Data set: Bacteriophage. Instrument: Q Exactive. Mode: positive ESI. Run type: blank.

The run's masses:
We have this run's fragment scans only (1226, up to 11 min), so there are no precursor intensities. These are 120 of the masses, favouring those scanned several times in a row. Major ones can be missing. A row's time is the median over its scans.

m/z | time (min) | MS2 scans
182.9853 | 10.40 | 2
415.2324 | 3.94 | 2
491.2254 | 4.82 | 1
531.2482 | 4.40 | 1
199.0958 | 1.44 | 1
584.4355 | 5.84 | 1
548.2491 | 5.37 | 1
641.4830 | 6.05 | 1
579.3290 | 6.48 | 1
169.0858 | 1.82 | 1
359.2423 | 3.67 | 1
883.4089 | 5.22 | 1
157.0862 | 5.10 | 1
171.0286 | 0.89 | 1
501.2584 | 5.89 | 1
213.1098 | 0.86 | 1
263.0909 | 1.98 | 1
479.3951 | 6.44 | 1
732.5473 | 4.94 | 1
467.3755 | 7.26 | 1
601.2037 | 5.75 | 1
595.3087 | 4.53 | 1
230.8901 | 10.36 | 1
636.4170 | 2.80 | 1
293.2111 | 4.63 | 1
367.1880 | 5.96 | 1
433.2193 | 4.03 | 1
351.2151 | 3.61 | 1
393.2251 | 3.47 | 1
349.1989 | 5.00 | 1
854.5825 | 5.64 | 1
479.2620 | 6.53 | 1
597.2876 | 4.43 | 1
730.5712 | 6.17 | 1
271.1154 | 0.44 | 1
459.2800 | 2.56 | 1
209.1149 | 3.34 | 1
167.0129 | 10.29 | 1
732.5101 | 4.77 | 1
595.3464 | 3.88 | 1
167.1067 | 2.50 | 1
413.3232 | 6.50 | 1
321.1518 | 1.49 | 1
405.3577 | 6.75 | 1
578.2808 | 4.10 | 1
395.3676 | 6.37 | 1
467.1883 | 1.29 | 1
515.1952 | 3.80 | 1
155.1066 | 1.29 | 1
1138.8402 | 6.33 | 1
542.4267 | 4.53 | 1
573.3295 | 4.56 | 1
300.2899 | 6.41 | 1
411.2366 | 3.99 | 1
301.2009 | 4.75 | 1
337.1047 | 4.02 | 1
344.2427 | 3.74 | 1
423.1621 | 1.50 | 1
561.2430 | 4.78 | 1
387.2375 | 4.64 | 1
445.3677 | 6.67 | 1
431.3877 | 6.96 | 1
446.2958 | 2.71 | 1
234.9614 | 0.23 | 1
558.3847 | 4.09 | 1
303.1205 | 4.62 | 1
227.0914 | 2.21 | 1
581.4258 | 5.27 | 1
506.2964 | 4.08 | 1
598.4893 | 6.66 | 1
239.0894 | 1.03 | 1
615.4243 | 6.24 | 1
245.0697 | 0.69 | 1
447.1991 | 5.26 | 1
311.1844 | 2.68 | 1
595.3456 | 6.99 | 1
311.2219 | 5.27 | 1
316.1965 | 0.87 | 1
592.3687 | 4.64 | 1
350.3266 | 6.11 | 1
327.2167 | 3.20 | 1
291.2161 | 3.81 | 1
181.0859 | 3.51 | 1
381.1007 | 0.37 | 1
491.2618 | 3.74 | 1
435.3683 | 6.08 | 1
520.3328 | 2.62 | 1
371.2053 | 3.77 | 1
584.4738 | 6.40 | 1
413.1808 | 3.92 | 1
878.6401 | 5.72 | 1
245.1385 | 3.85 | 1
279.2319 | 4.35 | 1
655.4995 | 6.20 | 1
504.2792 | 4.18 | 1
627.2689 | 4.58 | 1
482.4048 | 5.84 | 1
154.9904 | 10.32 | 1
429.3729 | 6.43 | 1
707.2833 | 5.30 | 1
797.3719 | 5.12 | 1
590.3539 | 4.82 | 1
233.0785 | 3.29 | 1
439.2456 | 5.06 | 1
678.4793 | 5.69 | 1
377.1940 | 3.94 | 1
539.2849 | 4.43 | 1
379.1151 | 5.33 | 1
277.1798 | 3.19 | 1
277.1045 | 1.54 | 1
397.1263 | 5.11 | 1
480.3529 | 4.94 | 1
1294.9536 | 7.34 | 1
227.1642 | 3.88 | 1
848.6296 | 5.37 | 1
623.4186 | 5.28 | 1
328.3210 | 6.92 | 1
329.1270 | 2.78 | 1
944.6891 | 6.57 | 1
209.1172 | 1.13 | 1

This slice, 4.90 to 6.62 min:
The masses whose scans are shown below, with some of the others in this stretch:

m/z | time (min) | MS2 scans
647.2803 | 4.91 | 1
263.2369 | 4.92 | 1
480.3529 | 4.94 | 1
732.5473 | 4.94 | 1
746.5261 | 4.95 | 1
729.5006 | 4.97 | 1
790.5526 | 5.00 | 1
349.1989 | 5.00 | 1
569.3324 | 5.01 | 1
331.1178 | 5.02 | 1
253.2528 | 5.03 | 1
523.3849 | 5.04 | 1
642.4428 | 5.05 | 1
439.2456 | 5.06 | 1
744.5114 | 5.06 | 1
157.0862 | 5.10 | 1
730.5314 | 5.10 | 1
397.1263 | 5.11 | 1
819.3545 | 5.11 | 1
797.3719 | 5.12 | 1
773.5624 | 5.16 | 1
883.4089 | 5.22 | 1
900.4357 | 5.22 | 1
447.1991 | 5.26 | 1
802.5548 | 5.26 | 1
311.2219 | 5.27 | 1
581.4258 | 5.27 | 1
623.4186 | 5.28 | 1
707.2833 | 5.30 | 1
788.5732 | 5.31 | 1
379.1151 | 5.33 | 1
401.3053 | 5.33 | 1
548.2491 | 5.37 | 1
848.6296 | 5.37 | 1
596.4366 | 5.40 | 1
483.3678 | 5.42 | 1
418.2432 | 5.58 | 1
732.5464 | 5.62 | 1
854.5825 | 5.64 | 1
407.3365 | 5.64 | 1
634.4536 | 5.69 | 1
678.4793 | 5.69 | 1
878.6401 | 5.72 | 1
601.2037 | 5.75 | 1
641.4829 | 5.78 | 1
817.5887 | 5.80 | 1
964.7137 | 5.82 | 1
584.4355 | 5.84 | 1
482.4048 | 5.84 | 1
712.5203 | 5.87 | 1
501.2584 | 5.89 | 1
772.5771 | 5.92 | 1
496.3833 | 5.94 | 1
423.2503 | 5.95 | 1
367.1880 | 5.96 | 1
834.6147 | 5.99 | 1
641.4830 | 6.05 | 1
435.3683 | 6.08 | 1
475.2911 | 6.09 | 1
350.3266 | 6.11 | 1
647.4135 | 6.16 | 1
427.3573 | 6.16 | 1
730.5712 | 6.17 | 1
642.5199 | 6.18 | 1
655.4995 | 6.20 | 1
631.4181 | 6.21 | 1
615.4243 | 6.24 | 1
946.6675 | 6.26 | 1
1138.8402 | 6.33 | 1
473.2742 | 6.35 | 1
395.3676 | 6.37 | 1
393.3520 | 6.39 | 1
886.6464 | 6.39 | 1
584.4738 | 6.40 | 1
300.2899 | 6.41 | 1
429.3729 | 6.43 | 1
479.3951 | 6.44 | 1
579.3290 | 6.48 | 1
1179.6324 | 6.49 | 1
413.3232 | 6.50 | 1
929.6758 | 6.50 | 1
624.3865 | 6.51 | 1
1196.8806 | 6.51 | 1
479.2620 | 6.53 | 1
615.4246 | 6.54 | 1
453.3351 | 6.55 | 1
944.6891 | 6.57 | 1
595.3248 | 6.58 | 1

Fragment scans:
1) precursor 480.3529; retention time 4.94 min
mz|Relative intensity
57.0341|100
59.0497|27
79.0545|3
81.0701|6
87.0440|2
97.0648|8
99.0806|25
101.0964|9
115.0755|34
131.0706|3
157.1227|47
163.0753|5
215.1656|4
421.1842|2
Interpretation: C24H50NO8+; most likely C24H46O8 as [M+NH4]+. No structure assigned. Confidence 0.95.
Fragment ions:
  57.0341 = C3H5O+
  59.0497 = C3H7O+
  81.0701 = C6H9+
  97.0648 = C6H9O+
  99.0806 = C6H11O+
  101.0964 = C6H13O+
  115.0755 = C6H11O2+
  157.1227 = C9H17O2+
  163.0753 = C10H11O2+

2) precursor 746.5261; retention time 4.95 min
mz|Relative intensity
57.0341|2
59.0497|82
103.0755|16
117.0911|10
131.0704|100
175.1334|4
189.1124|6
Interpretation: C36H76NO14+; most likely C36H72O14 as [M+NH4]+. No structure assigned. Confidence 0.94. Likely class: Organooxygen compounds.
Chance of each structure for C36H72O14 [M+NH4]+:
  16% CC(O)COC(C)COC(C)COC(C)COC(C)COC(C)COC(C)COC(C)COC(C)COC(C)COC(C)COCCC(=O)O
  84% not listed
Fragment ions:
  59.0497 = C3H7O+
  103.0755 = C5H11O2+
  117.0911 = C6H13O2+
  131.0704 = C6H11O3+
  189.1124 = C9H17O4+

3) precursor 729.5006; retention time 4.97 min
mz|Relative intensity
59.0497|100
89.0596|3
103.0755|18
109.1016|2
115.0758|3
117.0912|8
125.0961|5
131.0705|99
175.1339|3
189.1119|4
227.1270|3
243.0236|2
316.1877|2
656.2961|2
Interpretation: Elutes with scan 2, and the two masses fit one molecule, C36H72O14, as [M+NH4]+ there and [M+H]+ here. The ion is then C36H73O14+.
Fragment ions:
  59.0497 = C3H7O+
  103.0755 = C5H11O2+
  117.0912 = C6H13O2+
  125.0961 = C8H13O+
  131.0705 = C6H11O3+

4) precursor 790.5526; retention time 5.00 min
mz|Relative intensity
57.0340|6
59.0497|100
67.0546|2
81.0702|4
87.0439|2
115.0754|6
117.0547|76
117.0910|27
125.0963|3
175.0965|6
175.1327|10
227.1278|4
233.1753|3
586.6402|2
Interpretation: Fragments with one fitting formula: 117.0910 C6H13O2+, 117.0547 C5H9O3+, 115.0754 C6H11O2+, 59.0497 C3H7O+, 57.0340 C3H5O+.

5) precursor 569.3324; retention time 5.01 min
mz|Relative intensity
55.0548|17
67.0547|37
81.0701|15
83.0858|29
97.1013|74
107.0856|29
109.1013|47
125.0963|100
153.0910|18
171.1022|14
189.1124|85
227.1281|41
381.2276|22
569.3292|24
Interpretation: Formula only (level 4): ion C30H49O10+; adduct uncertain.
Fragment ions:
  55.0548 = C4H7+
  67.0547 = C5H7+
  81.0701 = C6H9+
  83.0858 = C6H11+
  97.1013 = C7H13+
  107.0856 = C8H11+
  109.1013 = C8H13+
  125.0963 = C8H13O+
  153.0910 = C9H13O2+
  171.1022 = C9H15O3+
  189.1124 = C9H17O4+
  227.1281 = C12H19O4+
  381.2276 = C21H33O6+
  569.3292 = C30H49O10+ (precursor)

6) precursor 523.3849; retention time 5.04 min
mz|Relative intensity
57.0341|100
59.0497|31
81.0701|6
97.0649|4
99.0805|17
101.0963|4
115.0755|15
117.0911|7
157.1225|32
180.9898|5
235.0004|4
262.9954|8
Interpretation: Composition C27H55O9+; not identified further. Confidence 0.94. Likely class: Organooxygen compounds.
Fragment ions:
  57.0341 = C3H5O+
  59.0497 = C3H7O+
  81.0701 = C6H9+
  99.0805 = C6H11O+
  115.0755 = C6H11O2+
  117.0911 = C6H13O2+
  157.1225 = C9H17O2+

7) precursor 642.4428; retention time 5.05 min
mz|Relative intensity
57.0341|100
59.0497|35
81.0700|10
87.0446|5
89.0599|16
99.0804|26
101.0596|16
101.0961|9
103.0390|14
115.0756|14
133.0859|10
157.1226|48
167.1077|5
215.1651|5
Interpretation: Ranked ion formulas (unconfirmed): C31H64NO12+, score 0.69. The first would be C31H60O12 as [M+NH4]+. Under C31H64NO12+: assigned ions: 215.1651 C12H23O3+, 167.1077 C10H15O2+, 157.1226 C9H17O2+, 133.0859 C6H13O3+, 115.0756 C6H11O2+, 103.0390 C4H7O3+, 101.0961 C6H13O+, 101.0596 C5H9O2+, 99.0804 C6H11O+, 89.0599 C4H9O2+, 87.0446 C4H7O2+, 81.0700 C6H9+, 59.0497 C3H7O+, 57.0341 C3H5O+.

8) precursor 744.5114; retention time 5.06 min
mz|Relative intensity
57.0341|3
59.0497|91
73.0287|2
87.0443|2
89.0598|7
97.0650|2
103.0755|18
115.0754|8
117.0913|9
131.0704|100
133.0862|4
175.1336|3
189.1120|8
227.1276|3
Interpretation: C36H74NO14+; most likely C36H70O14 as [M+NH4]+. No structure assigned. Confidence 0.75.
Fragment ions:
  59.0497 = C3H7O+
  89.0598 = C4H9O2+
  103.0755 = C5H11O2+
  115.0754 = C6H11O2+
  117.0913 = C6H13O2+
  131.0704 = C6H11O3+
  133.0862 = C6H13O3+
  189.1120 = C9H17O4+

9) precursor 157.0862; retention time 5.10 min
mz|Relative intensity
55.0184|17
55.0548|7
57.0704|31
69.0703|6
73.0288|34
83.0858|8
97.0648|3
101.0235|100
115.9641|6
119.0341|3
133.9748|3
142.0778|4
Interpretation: Composition C8H13O3+; not identified further. Confidence 0.99.
Fragment ions:
  55.0184 = C3H3O+
  55.0548 = C4H7+
  57.0704 = C4H9+
  69.0703 = C5H9+
  73.0288 = C3H5O2+
  83.0858 = C6H11+
  101.0235 = C4H5O3+

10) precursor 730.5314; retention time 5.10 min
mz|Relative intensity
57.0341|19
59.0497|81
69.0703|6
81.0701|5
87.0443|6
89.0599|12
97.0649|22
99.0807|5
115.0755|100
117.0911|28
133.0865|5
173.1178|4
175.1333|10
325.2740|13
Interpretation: C36H76NO13+; most likely C36H72O13 as [M+NH4]+. No structure assigned. Confidence 0.77.
Fragment ions:
  57.0341 = C3H5O+
  59.0497 = C3H7O+
  69.0703 = C5H9+
  81.0701 = C6H9+
  87.0443 = C4H7O2+
  89.0599 = C4H9O2+
  97.0649 = C6H9O+
  99.0807 = C6H11O+
  115.0755 = C6H11O2+
  117.0911 = C6H13O2+
  133.0865 = C6H13O3+
  173.1178 = C9H17O3+
  175.1333 = C9H19O3+
  325.2740 = C20H37O3+

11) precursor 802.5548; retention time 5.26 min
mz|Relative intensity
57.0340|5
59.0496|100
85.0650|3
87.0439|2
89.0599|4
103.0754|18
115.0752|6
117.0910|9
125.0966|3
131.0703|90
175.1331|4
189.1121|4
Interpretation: Fragments with one fitting formula: 131.0703 C6H11O3+, 117.0910 C6H13O2+, 115.0752 C6H11O2+, 103.0754 C5H11O2+, 59.0496 C3H7O+.

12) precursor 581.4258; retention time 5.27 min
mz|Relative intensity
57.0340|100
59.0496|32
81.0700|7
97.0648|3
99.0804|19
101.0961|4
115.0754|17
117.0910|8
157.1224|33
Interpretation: Composition C30H61O10+; not identified further. Confidence 0.96. Likely class: Organooxygen compounds.
Fragment ions:
  57.0340 = C3H5O+
  59.0496 = C3H7O+
  81.0700 = C6H9+
  99.0804 = C6H11O+
  115.0754 = C6H11O2+
  117.0910 = C6H13O2+
  157.1224 = C9H17O2+

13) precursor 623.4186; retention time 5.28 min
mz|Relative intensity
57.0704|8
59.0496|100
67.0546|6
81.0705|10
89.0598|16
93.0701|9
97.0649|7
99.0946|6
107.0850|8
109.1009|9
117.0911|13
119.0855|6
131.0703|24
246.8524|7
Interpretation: Fragments with one fitting formula: 131.0703 C6H11O3+, 119.0855 C9H11+, 117.0911 C6H13O2+, 109.1009 C8H13+, 97.0649 C6H9O+, 93.0701 C7H9+, 89.0598 C4H9O2+, 81.0705 C6H9+, 67.0546 C5H7+, 59.0496 C3H7O+, 57.0704 C4H9+.

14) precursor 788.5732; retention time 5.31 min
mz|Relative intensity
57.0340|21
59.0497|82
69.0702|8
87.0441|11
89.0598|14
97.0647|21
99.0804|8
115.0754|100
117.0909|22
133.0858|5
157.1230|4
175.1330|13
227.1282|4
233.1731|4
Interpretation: Tentative composition C39H82NO14+. Confidence 0.66.
Fragment ions:
  57.0340 = C3H5O+
  59.0497 = C3H7O+
  69.0702 = C5H9+
  87.0441 = C4H7O2+
  89.0598 = C4H9O2+
  97.0647 = C6H9O+
  99.0804 = C6H11O+
  115.0754 = C6H11O2+
  117.0909 = C6H13O2+
  133.0858 = C6H13O3+
  175.1330 = C9H19O3+
  227.1282 = C12H19O4+

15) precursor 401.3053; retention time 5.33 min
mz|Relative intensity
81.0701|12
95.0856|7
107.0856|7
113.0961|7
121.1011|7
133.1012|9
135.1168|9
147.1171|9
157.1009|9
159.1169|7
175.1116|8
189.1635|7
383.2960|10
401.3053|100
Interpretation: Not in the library, but it fragments like 9-acetyl-17-hydroxy-10,14-dimethyl-20-oxahexacyclo[11.9.0.0<2,10>.0<4,9>.0<14, 19>.0<19,21>]docosane (CC(=O)C12CCCCC1CC1C3CC4OC45CC(O)CCC5(C)C3CCC12C) offset by +14.0157 = +CH2. Likely C26H40O3, observed as [M+H]+. The formula is firmer than the structure.
Fragment ions:
  81.0701 = C6H9+
  95.0856 = C7H11+
  107.0856 = C8H11+
  121.1011 = C9H13+
  133.1012 = C10H13+
  135.1168 = C10H15+
  147.1171 = C11H15+
  157.1009 = C12H13+
  159.1169 = C12H15+
  175.1116 = C12H15O+
  189.1635 = C14H21+
  383.2960 = C26H39O2+
  401.3053 = C26H41O3+ (precursor)

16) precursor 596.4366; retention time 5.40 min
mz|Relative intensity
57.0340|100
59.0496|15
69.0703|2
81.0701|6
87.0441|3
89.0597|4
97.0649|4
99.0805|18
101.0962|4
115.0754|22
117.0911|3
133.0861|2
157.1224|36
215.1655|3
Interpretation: C30H62NO10+; most likely C30H58O10 as [M+NH4]+. No structure assigned. Confidence 0.97. Likely class: Organooxygen compounds.
Chance of each structure for C30H58O10 [M+NH4]+:
  18% C=CCOCC(C)OCC(C)OCC(C)OCC(C)OCC(C)OCC(C)OCC(C)OCC(C)OCC1CO1 (in silico)
  82% not listed
Fragment ions:
  57.0340 = C3H5O+
  59.0496 = C3H7O+
  81.0701 = C6H9+
  89.0597 = C4H9O2+
  97.0649 = C6H9O+
  99.0805 = C6H11O+
  101.0962 = C6H13O+
  115.0754 = C6H11O2+
  157.1224 = C9H17O2+

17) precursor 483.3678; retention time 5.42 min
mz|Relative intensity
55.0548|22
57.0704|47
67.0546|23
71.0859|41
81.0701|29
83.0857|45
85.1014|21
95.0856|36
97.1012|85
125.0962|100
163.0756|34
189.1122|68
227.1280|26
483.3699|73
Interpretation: Best formula C28H50O6 as [M+H]+; not identified further.
Fragment ions:
  55.0548 = C4H7+
  57.0704 = C4H9+
  67.0546 = C5H7+
  71.0859 = C5H11+
  81.0701 = C6H9+
  83.0857 = C6H11+
  85.1014 = C6H13+
  95.0856 = C7H11+
  97.1012 = C7H13+
  125.0962 = C8H13O+
  163.0756 = C10H11O2+
  189.1122 = C9H17O4+
  227.1280 = C12H19O4+
  483.3699 = C28H51O6+ (precursor)

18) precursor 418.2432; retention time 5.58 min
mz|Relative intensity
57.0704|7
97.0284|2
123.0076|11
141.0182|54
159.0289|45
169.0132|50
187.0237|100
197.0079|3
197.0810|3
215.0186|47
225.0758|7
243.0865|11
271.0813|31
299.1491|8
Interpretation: C20H36NO8+; most likely C20H32O8 as [M+NH4]+. No structure assigned. Confidence 0.98. Likely class: Carboxylic acids and derivatives.
Fragment ions:
  57.0704 = C4H9+
  141.0182 = C6H5O4+
  159.0289 = C6H7O5+
  169.0132 = C7H5O5+
  187.0237 = C7H7O6+
  215.0186 = C8H7O7+
  225.0758 = C11H13O5+
  243.0865 = C11H15O6+
  299.1491 = C15H23O6+

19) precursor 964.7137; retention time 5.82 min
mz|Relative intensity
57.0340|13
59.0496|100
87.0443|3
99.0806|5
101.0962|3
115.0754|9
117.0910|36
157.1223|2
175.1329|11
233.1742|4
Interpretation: [M+NH4]+ of C48H98O17, probably CC(O)COC(C)COC(C)COC(C)COC(C)COC(C)COC(C)COC(C)COC(C)COC(C)COC(C)COC(C)COC(C)COC(C)COC(C)COC(C)CO. Confidence 0.74. Likely class: Organooxygen compounds.
Chance of each structure for C48H98O17 [M+NH4]+:
  74% CC(O)COC(C)COC(C)COC(C)COC(C)COC(C)COC(C)COC(C)COC(C)COC(C)COC(C)COC(C)COC(C)COC(C)COC(C)COC(C)CO
  26% not listed
Fragment ions:
  57.0340 = C3H5O+
  59.0496 = C3H7O+
  99.0806 = C6H11O+
  115.0754 = C6H11O2+
  117.0910 = C6H13O2+
  175.1329 = C9H19O3+

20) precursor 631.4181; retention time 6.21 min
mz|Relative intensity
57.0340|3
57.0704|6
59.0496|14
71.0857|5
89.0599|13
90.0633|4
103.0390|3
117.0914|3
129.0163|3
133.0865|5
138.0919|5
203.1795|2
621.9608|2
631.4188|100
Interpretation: Ranked ion formulas (unconfirmed): C35H60NaO8+, score 0.50. The first would be C35H60O8 as [M+Na]+. Under C35H60NaO8+: assigned product ions: 203.1795 C15H23+, 129.0163 C3H6NaO4+, 117.0914 C6H13O2+, 103.0390 C4H7O3+, 71.0857 C5H11+, 59.0496 C3H7O+, 57.0704 C4H9+, 57.0340 C3H5O+.

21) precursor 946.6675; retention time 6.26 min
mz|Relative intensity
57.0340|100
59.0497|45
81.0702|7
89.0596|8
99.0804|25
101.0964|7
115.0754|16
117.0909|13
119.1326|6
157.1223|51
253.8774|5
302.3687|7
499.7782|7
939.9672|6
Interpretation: Fragments with one fitting formula: 157.1223 C9H17O2+, 117.0909 C6H13O2+, 115.0754 C6H11O2+, 101.0964 C6H13O+, 99.0804 C6H11O+, 89.0596 C4H9O2+, 81.0702 C6H9+, 59.0497 C3H7O+, 57.0340 C3H5O+.

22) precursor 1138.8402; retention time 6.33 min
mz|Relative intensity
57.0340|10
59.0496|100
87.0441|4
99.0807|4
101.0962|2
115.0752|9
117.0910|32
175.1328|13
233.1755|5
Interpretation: [M+NH4]+ of C57H116O20; best candidate, uncertain: CC(O)COC(C)COC(C)COC(C)COC(C)COC(C)COC(C)COC(C)COC(C)COC(C)COC(C)COC(C)COC(C)COC(C)COC(C)COC(C)COC(C)COC(C)COC(C)CO. Confidence 0.56.
Chance of each structure for C57H116O20 [M+NH4]+:
  56% CC(O)COC(C)COC(C)COC(C)COC(C)COC(C)COC(C)COC(C)COC(C)COC(C)COC(C)COC(C)COC(C)COC(C)COC(C)COC(C)COC(C)COC(C)COC(C)CO
  44% not listed
Fragment ions:
  57.0340 = C3H5O+
  59.0496 = C3H7O+
  87.0441 = C4H7O2+
  99.0807 = C6H11O+
  115.0752 = C6H11O2+
  117.0910 = C6H13O2+
  175.1328 = C9H19O3+
  233.1755 = C12H25O4+

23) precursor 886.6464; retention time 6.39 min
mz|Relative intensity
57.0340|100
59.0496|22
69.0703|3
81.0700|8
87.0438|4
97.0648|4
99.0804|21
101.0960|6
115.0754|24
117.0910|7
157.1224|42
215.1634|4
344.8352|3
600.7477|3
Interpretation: Fragments with one fitting formula: 157.1224 C9H17O2+, 117.0910 C6H13O2+, 115.0754 C6H11O2+, 101.0960 C6H13O+, 99.0804 C6H11O+, 81.0700 C6H9+, 59.0496 C3H7O+, 57.0340 C3H5O+.

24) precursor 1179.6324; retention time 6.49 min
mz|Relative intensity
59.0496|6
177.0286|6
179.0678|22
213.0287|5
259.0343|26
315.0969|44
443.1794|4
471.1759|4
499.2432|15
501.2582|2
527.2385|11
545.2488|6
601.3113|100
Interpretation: Composition C56H102NaO20P2+; not identified further. Another ion of the same compound would help confirm this. Much of the strong signal is not assigned to this ion.

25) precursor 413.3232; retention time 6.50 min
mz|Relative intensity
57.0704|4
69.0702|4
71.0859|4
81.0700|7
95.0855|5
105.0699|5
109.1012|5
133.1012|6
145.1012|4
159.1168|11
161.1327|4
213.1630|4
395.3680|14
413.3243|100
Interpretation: Fragments with one fitting formula: 161.1327 C12H17+, 159.1168 C12H15+, 145.1012 C11H13+, 133.1012 C10H13+, 109.1012 C8H13+, 105.0699 C8H9+, 95.0855 C7H11+, 81.0700 C6H9+, 71.0859 C5H11+, 69.0702 C5H9+, 57.0704 C4H9+.

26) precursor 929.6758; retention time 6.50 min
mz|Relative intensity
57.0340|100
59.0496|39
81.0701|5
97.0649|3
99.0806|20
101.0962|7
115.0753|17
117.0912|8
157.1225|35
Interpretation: Fragments with one fitting formula: 157.1225 C9H17O2+, 117.0912 C6H13O2+, 115.0753 C6H11O2+, 101.0962 C6H13O+, 99.0806 C6H11O+, 81.0701 C6H9+, 59.0496 C3H7O+, 57.0340 C3H5O+.

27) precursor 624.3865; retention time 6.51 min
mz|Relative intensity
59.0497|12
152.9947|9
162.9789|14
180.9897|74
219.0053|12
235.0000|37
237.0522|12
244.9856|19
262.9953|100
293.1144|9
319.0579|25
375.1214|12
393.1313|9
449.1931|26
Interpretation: Tentative composition C30H59NO10P+. Confidence 0.67.
Fragment ions:
  59.0497 = C3H7O+
  152.9947 = C3H6O5P+
  162.9789 = C4H4O5P+
  180.9897 = C4H6O6P+
  219.0053 = C7H8O6P+
  235.0000 = C7H8O7P+
  237.0522 = C8H14O6P+
  244.9856 = C8H6O7P+
  262.9953 = C8H8O8P+
  293.1144 = C12H22O6P+
  319.0579 = C12H16O8P+

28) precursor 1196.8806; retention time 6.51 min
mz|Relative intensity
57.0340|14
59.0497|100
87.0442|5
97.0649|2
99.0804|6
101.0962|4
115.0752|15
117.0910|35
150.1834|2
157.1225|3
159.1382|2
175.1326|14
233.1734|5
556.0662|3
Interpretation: [M+NH4]+ of C60H122O21; best candidate, uncertain: CC(O)COC(C)COC(C)COC(C)COC(C)COC(C)COC(C)COC(C)COC(C)COC(C)COC(C)COC(C)COC(C)COC(C)COC(C)COC(C)COC(C)COC(C)COC(C)COC(C)CO. Confidence 0.53. Likely class: Organooxygen compounds.
Chance of each structure for C60H122O21 [M+NH4]+:
  53% CC(O)COC(C)COC(C)COC(C)COC(C)COC(C)COC(C)COC(C)COC(C)COC(C)COC(C)COC(C)COC(C)COC(C)COC(C)COC(C)COC(C)COC(C)COC(C)COC(C)CO
  47% not listed
Fragment ions:
  57.0340 = C3H5O+
  59.0497 = C3H7O+
  87.0442 = C4H7O2+
  99.0804 = C6H11O+
  101.0962 = C6H13O+
  115.0752 = C6H11O2+
  117.0910 = C6H13O2+
  175.1326 = C9H19O3+

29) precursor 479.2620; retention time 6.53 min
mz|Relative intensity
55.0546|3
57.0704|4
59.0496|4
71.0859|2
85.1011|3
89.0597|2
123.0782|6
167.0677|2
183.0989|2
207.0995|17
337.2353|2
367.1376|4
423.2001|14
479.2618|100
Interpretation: Tentative composition C24H40NaO8+. Confidence 0.61.
Chance of each structure for C24H40O8 [M+Na]+:
  23% CC(C)COC(=O)C1C(C(=O)OCC(C)C)C(C(=O)OCC(C)C)C1C(=O)OCC(C)C
  77% not listed
Fragment ions:
  55.0546 = C4H7+
  57.0704 = C4H9+
  59.0496 = C3H7O+
  71.0859 = C5H11+
  85.1011 = C6H13+
  89.0597 = C4H9O2+
  123.0782 = C6H12NaO+
  167.0677 = C7H12NaO3+
  183.0989 = C8H16NaO3+
  207.0995 = C10H16NaO3+
  337.2353 = C18H34NaO4+
  367.1376 = C16H24NaO8+
  423.2001 = C20H32NaO8+
  479.2618 = C24H40NaO8+ (precursor)

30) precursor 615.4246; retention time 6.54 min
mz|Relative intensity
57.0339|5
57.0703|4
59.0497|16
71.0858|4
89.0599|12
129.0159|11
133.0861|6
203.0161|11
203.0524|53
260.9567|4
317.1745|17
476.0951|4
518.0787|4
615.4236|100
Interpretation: Fragments with one fitting formula: 133.0861 C6H13O3+, 89.0599 C4H9O2+, 71.0858 C5H11+, 59.0497 C3H7O+, 57.0703 C4H9+, 57.0339 C3H5O+.

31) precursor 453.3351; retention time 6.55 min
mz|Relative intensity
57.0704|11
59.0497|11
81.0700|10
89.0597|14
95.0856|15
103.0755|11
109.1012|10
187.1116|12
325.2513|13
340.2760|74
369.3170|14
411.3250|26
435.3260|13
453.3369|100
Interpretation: Tentative composition C30H45O3+. Confidence 0.56.
Fragment ions:
  57.0704 = C4H9+
  59.0497 = C3H7O+
  81.0700 = C6H9+
  95.0856 = C7H11+
  103.0755 = C5H11O2+
  109.1012 = C8H13+
  187.1116 = C13H15O+
  340.2760 = C24H36O+•
  411.3250 = C28H43O2+
  435.3260 = C30H43O2+
  453.3369 = C30H45O3+ (precursor)

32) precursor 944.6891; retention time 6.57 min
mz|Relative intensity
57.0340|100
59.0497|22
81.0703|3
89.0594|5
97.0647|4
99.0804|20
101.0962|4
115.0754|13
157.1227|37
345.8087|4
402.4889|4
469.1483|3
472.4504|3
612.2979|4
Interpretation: Fragments with one fitting formula: 157.1227 C9H17O2+, 115.0754 C6H11O2+, 99.0804 C6H11O+, 89.0594 C4H9O2+, 59.0497 C3H7O+, 57.0340 C3H5O+.

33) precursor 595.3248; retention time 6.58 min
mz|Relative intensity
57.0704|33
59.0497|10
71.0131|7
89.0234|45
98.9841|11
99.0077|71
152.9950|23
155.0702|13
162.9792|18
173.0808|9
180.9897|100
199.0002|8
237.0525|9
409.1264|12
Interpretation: Tentative composition C28H52O11P+. Confidence 0.65.
Fragment ions:
  57.0704 = C4H9+
  59.0497 = C3H7O+
  71.0131 = C3H3O2+
  89.0234 = C3H5O3+
  98.9841 = H4O4P+
  99.0077 = C4H3O3+
  152.9950 = C3H6O5P+
  155.0702 = C8H11O3+
  162.9792 = C4H4O5P+
  173.0808 = C8H13O4+
  180.9897 = C4H6O6P+
  199.0002 = C4H8O7P+
  237.0525 = C8H14O6P+
  409.1264 = C16H26O10P+

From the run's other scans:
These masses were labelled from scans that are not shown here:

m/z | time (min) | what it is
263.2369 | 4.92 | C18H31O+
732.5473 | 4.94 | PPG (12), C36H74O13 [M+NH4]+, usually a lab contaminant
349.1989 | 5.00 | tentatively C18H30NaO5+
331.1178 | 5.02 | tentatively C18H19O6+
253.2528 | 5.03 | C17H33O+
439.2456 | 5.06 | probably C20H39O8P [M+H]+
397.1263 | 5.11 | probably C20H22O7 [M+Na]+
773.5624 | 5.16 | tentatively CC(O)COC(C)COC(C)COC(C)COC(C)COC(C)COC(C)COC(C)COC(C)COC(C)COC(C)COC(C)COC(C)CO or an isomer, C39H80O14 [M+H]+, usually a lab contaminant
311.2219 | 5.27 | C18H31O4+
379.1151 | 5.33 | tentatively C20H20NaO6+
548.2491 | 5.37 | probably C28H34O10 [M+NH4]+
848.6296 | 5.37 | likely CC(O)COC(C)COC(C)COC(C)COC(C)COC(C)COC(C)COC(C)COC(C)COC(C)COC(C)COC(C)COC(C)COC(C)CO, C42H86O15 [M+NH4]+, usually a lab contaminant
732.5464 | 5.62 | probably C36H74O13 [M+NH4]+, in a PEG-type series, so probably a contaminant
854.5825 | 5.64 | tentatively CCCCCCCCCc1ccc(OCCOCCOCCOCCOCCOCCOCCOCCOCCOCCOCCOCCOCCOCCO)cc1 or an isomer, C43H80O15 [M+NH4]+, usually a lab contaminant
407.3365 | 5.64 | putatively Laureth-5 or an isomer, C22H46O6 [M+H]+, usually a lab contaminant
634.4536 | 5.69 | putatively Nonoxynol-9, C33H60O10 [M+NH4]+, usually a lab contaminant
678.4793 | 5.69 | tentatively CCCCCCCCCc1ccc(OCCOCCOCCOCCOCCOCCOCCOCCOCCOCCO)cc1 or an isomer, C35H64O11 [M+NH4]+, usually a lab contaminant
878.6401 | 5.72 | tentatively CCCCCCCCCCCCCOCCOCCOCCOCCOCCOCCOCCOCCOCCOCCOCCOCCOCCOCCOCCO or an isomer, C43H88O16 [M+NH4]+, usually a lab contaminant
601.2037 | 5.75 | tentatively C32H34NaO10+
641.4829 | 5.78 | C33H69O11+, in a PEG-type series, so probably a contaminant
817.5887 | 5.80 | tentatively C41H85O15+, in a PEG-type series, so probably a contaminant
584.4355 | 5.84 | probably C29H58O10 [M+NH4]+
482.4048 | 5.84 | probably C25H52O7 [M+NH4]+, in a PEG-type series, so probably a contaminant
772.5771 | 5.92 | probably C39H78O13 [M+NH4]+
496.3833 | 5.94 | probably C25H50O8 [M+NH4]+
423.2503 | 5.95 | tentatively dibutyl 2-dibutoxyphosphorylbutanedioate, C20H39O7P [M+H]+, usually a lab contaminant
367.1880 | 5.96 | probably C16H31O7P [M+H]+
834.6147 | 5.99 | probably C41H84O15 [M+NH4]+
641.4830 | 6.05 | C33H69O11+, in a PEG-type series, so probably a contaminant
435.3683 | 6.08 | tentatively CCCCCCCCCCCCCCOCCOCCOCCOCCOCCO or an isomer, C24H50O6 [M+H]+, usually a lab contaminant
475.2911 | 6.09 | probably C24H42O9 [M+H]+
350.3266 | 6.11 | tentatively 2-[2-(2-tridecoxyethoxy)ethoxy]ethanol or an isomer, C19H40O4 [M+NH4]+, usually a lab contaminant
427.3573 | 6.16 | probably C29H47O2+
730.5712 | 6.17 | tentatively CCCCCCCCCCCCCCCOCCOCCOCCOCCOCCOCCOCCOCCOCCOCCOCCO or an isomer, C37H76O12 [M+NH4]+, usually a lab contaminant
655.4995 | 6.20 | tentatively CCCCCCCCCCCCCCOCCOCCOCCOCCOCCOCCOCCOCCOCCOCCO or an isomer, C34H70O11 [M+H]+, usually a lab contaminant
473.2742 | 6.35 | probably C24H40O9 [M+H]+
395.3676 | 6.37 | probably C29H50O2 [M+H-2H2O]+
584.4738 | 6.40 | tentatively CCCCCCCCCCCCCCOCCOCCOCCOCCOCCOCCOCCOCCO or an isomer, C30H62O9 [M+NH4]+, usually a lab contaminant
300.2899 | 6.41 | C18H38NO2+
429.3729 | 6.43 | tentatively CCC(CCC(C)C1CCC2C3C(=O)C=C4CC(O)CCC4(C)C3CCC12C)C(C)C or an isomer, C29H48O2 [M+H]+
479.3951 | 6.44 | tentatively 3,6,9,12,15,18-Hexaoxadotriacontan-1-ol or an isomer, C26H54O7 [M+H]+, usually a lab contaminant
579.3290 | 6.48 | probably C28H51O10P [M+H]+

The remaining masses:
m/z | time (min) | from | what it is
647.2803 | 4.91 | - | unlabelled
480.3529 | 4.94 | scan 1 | probably C24H46O8 [M+NH4]+
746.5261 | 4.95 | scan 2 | probably C36H72O14 [M+NH4]+
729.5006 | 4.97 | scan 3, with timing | probably [M+H]+ of the molecule that gives 746.5261 (C36H72O14)
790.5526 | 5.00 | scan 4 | unlabelled
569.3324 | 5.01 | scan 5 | C30H49O10+
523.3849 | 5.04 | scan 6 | C27H55O9+
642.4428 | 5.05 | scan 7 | unlabelled
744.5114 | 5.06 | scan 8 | probably C36H70O14 [M+NH4]+
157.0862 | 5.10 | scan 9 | C8H13O3+
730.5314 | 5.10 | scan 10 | probably C36H72O13 [M+NH4]+
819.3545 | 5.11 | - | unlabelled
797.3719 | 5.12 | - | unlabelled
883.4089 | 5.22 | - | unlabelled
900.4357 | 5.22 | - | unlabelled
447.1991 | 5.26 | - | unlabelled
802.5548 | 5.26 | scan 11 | unlabelled
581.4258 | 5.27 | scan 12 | C30H61O10+
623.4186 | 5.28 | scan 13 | unlabelled
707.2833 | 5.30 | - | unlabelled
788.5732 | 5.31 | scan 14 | tentatively C39H82NO14+
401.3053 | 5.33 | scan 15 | probably C26H40O3 [M+H]+
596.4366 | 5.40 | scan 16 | probably C30H58O10 [M+NH4]+
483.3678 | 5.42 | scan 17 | probably C28H50O6 [M+H]+
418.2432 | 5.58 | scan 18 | probably C20H32O8 [M+NH4]+
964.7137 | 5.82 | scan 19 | likely CC(O)COC(C)COC(C)COC(C)COC(C)COC(C)COC(C)COC(C)COC(C)COC(C)COC(C)COC(C)COC(C)COC(C)COC(C)COC(C)CO, C48H98O17 [M+NH4]+, usually a lab contaminant
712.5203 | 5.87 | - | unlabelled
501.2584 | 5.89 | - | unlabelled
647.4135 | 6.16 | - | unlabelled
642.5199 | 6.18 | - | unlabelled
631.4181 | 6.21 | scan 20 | unlabelled
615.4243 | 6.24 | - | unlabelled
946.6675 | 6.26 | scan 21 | unlabelled
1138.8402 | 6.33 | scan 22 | tentatively CC(O)COC(C)COC(C)COC(C)COC(C)COC(C)COC(C)COC(C)COC(C)COC(C)COC(C)COC(C)COC(C)COC(C)COC(C)COC(C)COC(C)COC(C)COC(C)CO, C57H116O20 [M+NH4]+, usually a lab contaminant
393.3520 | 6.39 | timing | probably [M+H-2H2O]+ of the molecule that gives 429.3729 (C29H48O2)
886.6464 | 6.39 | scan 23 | unlabelled
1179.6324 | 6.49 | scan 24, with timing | probably [2M+Na]+ of the molecule that gives 579.3290 (C28H51O10P)
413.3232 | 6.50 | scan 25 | unlabelled
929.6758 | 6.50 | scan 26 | unlabelled
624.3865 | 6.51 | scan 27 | tentatively C30H59NO10P+
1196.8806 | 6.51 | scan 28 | tentatively CC(O)COC(C)COC(C)COC(C)COC(C)COC(C)COC(C)COC(C)COC(C)COC(C)COC(C)COC(C)COC(C)COC(C)COC(C)COC(C)COC(C)COC(C)COC(C)COC(C)CO, C60H122O21 [M+NH4]+, usually a lab contaminant
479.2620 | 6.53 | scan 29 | tentatively C24H40NaO8+
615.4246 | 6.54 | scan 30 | unlabelled
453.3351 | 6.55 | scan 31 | tentatively C30H45O3+
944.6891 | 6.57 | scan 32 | unlabelled
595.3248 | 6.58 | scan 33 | tentatively C28H52O11P+

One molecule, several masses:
- At 4.95 min, 2 masses probably come from one molecule, C36H72O14: 746.5261 [M+NH4]+ and 729.5006 [M+H]+.
- At 6.43 min, 2 masses probably come from one molecule, tentatively CCC(CCC(C)C1CCC2C3C(=O)C=C4CC(O)CCC4(C)C3CCC12C)C(C)C or an isomer (C29H48O2): 429.3729 [M+H]+ and 393.3520 [M+H-2H2O]+.
- At 6.48 min, 2 masses probably come from one molecule, C28H51O10P: 579.3290 [M+H]+ and 1179.6324 [2M+Na]+.